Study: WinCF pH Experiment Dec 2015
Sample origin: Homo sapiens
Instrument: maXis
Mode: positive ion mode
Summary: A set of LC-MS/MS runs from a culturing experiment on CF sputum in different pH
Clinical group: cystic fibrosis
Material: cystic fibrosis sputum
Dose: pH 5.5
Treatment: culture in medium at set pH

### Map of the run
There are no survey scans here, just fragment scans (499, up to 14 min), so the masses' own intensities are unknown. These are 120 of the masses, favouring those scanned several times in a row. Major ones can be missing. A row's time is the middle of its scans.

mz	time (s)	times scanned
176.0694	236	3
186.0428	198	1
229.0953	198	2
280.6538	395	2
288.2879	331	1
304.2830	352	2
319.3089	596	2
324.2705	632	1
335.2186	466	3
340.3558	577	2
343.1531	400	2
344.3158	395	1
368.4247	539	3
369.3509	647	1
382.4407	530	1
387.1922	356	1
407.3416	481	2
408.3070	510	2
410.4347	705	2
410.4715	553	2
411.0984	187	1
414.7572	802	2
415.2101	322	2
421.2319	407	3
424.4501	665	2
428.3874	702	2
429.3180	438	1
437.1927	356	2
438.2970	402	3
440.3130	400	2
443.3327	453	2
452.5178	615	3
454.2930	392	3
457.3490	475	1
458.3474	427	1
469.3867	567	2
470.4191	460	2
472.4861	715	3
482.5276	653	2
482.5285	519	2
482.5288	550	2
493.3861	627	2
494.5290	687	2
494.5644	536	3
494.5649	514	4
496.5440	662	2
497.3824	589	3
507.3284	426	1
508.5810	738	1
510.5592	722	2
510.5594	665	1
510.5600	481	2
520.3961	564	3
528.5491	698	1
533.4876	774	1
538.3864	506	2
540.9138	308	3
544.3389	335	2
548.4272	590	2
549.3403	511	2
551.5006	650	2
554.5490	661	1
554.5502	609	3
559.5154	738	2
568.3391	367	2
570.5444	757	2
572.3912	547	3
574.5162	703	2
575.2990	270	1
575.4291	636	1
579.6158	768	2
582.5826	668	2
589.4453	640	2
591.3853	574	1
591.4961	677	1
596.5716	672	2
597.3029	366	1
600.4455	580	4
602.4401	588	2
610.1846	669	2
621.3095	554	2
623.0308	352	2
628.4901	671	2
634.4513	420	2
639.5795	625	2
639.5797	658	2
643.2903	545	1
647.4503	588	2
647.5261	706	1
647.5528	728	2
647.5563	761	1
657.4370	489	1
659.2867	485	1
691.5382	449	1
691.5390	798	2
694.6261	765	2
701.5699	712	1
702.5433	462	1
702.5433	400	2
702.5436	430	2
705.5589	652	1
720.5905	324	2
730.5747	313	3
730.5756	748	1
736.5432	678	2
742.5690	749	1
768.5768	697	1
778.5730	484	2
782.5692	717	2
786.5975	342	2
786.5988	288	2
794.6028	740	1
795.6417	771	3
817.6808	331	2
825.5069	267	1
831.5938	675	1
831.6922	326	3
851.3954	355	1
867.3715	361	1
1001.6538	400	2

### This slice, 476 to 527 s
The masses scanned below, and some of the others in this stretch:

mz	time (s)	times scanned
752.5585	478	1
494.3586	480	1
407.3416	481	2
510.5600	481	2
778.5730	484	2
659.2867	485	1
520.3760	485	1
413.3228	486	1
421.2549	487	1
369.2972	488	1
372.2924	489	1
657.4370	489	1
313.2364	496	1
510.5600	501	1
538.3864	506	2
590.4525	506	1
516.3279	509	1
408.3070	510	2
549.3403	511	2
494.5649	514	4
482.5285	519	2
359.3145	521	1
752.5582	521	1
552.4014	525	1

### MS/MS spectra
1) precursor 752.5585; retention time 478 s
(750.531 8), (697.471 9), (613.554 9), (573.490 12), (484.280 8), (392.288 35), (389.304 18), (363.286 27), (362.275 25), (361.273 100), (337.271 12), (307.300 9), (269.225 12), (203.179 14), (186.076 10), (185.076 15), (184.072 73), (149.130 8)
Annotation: Composition C43H79NO7P+; not identified further. Class: Glycerophospholipids.
Annotated peaks:
613.554 = C41H73O3+
484.280 = C25H43NO6P+
392.288 = C20H43NO4P+
389.304 = C25H41O3+
363.286 = C23H39O3+
361.273 = C23H37O3+
337.271 = C21H37O3+
307.300 = C21H39O+
269.225 = C20H29+
203.179 = C15H23+

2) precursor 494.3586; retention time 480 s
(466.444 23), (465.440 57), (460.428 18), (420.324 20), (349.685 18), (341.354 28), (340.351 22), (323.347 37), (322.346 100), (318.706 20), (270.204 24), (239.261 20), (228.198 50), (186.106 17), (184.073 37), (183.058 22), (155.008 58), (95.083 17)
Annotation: Composition C25H53NO6P+; not identified further. A better scan would help confirm this.

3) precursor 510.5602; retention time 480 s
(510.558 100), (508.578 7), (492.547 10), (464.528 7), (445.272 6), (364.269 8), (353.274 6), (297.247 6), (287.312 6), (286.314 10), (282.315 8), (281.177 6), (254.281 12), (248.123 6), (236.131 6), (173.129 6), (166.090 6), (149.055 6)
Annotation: Best ion formula, uncertain: C34H72NO+. A better scan would help confirm this.

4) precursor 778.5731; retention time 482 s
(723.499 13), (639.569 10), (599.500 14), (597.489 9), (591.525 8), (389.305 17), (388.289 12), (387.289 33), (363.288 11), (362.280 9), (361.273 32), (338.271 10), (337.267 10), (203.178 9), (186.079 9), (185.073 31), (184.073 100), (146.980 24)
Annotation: Likely formula C45H80NO7P ([M+H]+, ion C45H81NO7P+). Class: Glycerophospholipids. A better scan would help confirm this.
Annotated peaks:
639.569 = C43H75O3+
599.500 = C39H67O4+
389.305 = C25H41O3+
387.289 = C25H39O3+
363.288 = C23H39O3+
361.273 = C23H37O3+
203.178 = C15H23+

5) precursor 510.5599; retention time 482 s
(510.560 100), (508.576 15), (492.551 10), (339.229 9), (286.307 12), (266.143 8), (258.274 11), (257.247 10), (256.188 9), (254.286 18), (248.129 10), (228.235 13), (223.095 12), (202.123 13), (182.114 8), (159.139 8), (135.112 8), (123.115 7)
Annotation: Best ion formula, uncertain: C34H72NO+. A better scan would help confirm this.

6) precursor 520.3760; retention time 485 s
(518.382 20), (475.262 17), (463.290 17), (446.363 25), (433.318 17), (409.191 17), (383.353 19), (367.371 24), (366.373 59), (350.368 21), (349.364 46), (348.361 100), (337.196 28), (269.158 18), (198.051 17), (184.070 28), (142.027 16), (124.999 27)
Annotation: Best ion formula, uncertain: C27H55NO6P+. A better scan would help confirm this.

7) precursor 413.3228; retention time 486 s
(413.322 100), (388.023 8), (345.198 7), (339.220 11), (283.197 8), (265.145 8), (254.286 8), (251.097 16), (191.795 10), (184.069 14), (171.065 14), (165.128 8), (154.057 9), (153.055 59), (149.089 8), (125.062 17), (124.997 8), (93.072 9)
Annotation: By mass alone: 165.128 C11H17O+.

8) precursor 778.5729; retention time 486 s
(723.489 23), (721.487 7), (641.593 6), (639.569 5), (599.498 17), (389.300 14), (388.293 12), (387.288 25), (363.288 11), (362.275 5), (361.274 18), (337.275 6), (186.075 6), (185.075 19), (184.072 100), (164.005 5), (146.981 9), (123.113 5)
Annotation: Likely formula C45H80NO7P ([M+H]+, ion C45H81NO7P+). Class: Glycerophospholipids.
Annotated peaks:
639.569 = C43H75O3+
599.498 = C39H67O4+
387.288 = C25H39O3+
363.288 = C23H39O3+
361.274 = C23H37O3+

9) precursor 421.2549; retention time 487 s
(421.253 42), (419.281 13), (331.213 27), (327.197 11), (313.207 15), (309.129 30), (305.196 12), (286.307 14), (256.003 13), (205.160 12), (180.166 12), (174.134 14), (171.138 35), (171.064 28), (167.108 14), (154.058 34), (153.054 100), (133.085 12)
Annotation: Best ion formula, uncertain: C24H37O6+. A better scan would help confirm this.

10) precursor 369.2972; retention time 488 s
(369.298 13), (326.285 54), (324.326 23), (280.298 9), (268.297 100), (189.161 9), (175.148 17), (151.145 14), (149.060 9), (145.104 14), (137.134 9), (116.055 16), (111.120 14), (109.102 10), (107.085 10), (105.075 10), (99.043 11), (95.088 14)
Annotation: Best ion formula, uncertain: C22H41O4+. Some main peaks are unassigned, so the spectrum may be mixed.

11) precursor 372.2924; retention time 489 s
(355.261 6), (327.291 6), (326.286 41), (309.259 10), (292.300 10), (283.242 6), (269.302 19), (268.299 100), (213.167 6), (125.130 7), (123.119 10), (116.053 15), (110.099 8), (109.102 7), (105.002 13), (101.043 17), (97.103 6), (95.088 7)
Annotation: Likely formula C21H41NO2S ([M+H]+, ion C21H42NO2S+). Class: Carboxylic acids and derivatives.
Annotated peaks:
326.286 = C20H40NS+ loss of CH2O2
309.259 = C20H37S+ loss of CH5NO2
292.300 = C20H38N+ loss of CH4O2S
283.242 = C18H35S+ loss of C3H7NO2
268.299 = C18H38N+
213.167 = C13H25S+
116.053 = C5H10NS+
109.102 = C8H13+
Candidates for C21H41NO2S [M+H]+, with the chance of each:
CCCCCCCCCCCCCCCCCC1NC(C(=O)O)CS1 (in silico), p=22%
none of these, p=78%

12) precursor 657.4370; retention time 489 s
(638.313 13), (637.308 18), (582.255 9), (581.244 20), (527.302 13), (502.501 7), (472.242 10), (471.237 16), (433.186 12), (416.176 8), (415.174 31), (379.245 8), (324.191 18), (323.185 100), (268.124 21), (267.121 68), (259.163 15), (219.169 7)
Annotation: Best ion formula, uncertain: C39H61O8+. A better scan would help confirm this.
Annotated peaks:
527.302 = C31H43O7+
472.242 = C27H36O7+•
471.237 = C27H35O7+
433.186 = C23H29O8+
415.174 = C23H27O7+
379.245 = C22H35O5+
323.185 = C18H27O5+
267.121 = C14H19O5+
Candidates for C39H60O8 [M+H]+, with the chance of each:
CC(C)(C)c1cc(CCC(=O)OCC(CO)(CO)COC(=O)CCc2cc(C(C)(C)C)c(O)c(C(C)(C)C)c2)cc(C(C)(C)C)c1O, p=39%
CC(C)(C)c1cc(CCC(=O)OCC(C)(COC(=O)CCc2cc(C(C)(C)C)c(O)c(C(C)(C)C)c2)C(O)O)cc(C(C)(C)C)c1O, p=4%
none of these, p=57%

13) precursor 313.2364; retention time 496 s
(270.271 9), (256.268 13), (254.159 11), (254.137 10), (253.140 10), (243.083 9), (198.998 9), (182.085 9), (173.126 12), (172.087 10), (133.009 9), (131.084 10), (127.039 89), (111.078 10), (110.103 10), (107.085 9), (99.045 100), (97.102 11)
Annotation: Likely formula C18H32O4 ([M+H]+, ion C18H33O4+). Class: Fatty Acyls.
Annotated peaks:
127.039 = C6H7O3+
107.085 = C8H11+
99.045 = C5H7O2+

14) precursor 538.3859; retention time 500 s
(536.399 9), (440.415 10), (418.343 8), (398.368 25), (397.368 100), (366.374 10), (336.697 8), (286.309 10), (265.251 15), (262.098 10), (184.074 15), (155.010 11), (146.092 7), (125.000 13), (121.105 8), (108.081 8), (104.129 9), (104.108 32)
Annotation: Best ion formula, uncertain: C27H57NO7P+. Class: Glycerophospholipids.
Annotated peaks:
418.343 = C23H49NO3P+
397.368 = C25H49O3+
286.309 = C18H40NO+
265.251 = C18H33O+
155.010 = C3H8O5P+
125.000 = C2H6O4P+
108.081 = C7H10N+
104.108 = C5H14NO+

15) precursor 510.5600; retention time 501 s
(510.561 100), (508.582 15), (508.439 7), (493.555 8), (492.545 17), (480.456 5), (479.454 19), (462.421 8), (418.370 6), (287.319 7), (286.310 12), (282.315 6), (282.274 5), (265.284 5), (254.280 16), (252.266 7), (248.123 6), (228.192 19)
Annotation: Best ion formula, uncertain: C34H72NO+. A better scan would help confirm this.

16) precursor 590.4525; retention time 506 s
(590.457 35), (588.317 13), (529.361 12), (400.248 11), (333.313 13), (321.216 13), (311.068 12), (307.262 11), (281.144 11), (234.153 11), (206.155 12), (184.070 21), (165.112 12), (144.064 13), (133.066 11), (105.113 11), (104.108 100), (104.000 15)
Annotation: Best ion formula, uncertain: C32H65NO6P+.

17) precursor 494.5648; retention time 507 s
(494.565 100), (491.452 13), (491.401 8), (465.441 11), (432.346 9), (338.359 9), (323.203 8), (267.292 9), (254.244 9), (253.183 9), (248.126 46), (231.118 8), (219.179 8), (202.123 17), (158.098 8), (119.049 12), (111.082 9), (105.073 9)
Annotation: Best ion formula, uncertain: C34H72N+. A better scan would help confirm this.

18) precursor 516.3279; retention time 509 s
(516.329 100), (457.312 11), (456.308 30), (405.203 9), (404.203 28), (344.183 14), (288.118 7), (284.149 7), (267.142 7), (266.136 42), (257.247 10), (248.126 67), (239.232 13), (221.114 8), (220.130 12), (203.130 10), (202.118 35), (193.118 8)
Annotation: Likely formula C28H47NO6 ([M+Na]+, ion C28H47NNaO6+).
Annotated peaks:
516.329 = precursor
456.308 = C26H43NNaO4+ loss of C2H4O2
404.203 = C20H31NNaO6+
344.183 = C18H27NNaO4+
288.118 = C14H19NNaO4+
284.149 = C14H22NO5+
257.247 = C16H33O2+
221.114 = C11H18NaO3+
220.130 = C11H19NNaO2+
203.130 = C13H17NO+•
202.118 = C11H17NNaO+
193.118 = C10H18NaO2+

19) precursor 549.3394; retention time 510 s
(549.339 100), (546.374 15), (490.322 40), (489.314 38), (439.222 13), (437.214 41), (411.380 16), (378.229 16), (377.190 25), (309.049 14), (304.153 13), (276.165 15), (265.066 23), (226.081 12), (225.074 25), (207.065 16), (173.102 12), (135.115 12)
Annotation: Best ion formula, uncertain: C29H50NaO8+. A better scan would help confirm this.
Annotated peaks:
549.339 = precursor
490.322 = C27H47NaO6+•
489.314 = C27H46NaO6+ loss of C2H4O2
437.214 = C21H34NaO8+
377.190 = C19H30NaO6+
265.066 = C11H14NaO6+
207.065 = C11H11O4+

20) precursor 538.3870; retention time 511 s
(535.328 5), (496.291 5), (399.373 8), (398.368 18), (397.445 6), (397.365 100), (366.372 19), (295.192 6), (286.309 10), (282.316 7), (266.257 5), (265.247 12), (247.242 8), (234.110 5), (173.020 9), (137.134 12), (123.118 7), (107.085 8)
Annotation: A weak lead: LPE 22:0, C27H56NO7P, [M+H]+. A better scan would help confirm this.
Annotated peaks:
397.365 = C25H49O3+
366.372 = C24H48NO+
286.309 = C18H40NO+
282.316 = C19H40N+
247.242 = C18H31+
234.110 = C13H16NO3+
173.020 = C3H10O6P+
107.085 = C8H11+

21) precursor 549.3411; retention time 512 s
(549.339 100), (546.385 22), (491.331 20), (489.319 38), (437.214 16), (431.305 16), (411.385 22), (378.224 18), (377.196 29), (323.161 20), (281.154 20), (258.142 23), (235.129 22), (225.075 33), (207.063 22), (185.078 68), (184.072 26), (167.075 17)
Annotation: Losses from the precursor: C2H4O2 to 489.319.

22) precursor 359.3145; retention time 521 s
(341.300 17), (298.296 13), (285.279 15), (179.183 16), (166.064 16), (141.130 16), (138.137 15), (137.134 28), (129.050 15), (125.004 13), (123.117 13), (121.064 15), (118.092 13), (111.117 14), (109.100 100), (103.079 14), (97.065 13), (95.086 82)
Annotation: Likely formula C21H42O4 ([M+H]+, ion C21H43O4+).

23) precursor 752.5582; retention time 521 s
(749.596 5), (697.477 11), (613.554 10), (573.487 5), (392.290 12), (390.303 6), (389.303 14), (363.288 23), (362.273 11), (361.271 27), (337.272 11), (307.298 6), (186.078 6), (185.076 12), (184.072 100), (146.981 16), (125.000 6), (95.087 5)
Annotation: Composition C43H79NO7P+; not identified further. Class: Glycerophospholipids.
Annotated peaks:
613.554 = C41H73O3+
573.487 = C37H65O4+
392.290 = C20H43NO4P+
389.303 = C25H41O3+
363.288 = C23H39O3+
361.271 = C23H37O3+
337.272 = C21H37O3+
307.298 = C21H39O+
125.000 = C2H6O4P+

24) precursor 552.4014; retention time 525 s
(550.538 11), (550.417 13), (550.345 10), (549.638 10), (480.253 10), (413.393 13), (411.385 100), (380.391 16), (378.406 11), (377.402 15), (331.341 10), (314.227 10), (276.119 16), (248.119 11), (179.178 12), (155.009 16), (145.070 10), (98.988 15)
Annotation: Best ion formula, uncertain: C28H59NO7P+. A better scan would help confirm this.

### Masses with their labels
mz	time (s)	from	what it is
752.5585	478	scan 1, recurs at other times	C43H79NO7P+ (perhaps background, or a peak's tail)
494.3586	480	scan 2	probably C25H53NO6P+
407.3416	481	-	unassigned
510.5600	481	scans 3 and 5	tentatively C34H72NO+
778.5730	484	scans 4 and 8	probably C45H80NO7P [M+H]+
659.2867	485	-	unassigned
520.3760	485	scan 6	tentatively C27H55NO6P+
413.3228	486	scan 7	unassigned
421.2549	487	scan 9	tentatively C24H37O6+
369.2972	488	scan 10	tentatively C22H41O4+ (the spectrum may be mixed)
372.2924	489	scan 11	probably C21H41NO2S [M+H]+
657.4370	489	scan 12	tentatively C39H61O8+
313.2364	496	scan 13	probably C18H32O4 [M+H]+
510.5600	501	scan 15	tentatively C34H72NO+
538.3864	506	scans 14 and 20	tentatively LPE 22:0, C27H56NO7P [M+H]+
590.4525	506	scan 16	tentatively C32H65NO6P+
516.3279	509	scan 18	probably C28H47NO6 [M+Na]+
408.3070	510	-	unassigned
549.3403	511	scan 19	tentatively C29H50NaO8+
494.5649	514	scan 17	tentatively C34H72N+
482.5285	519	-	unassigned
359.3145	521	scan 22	probably C21H42O4 [M+H]+
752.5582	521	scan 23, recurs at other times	C43H79NO7P+ (perhaps background, or a peak's tail)
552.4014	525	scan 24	tentatively C28H59NO7P+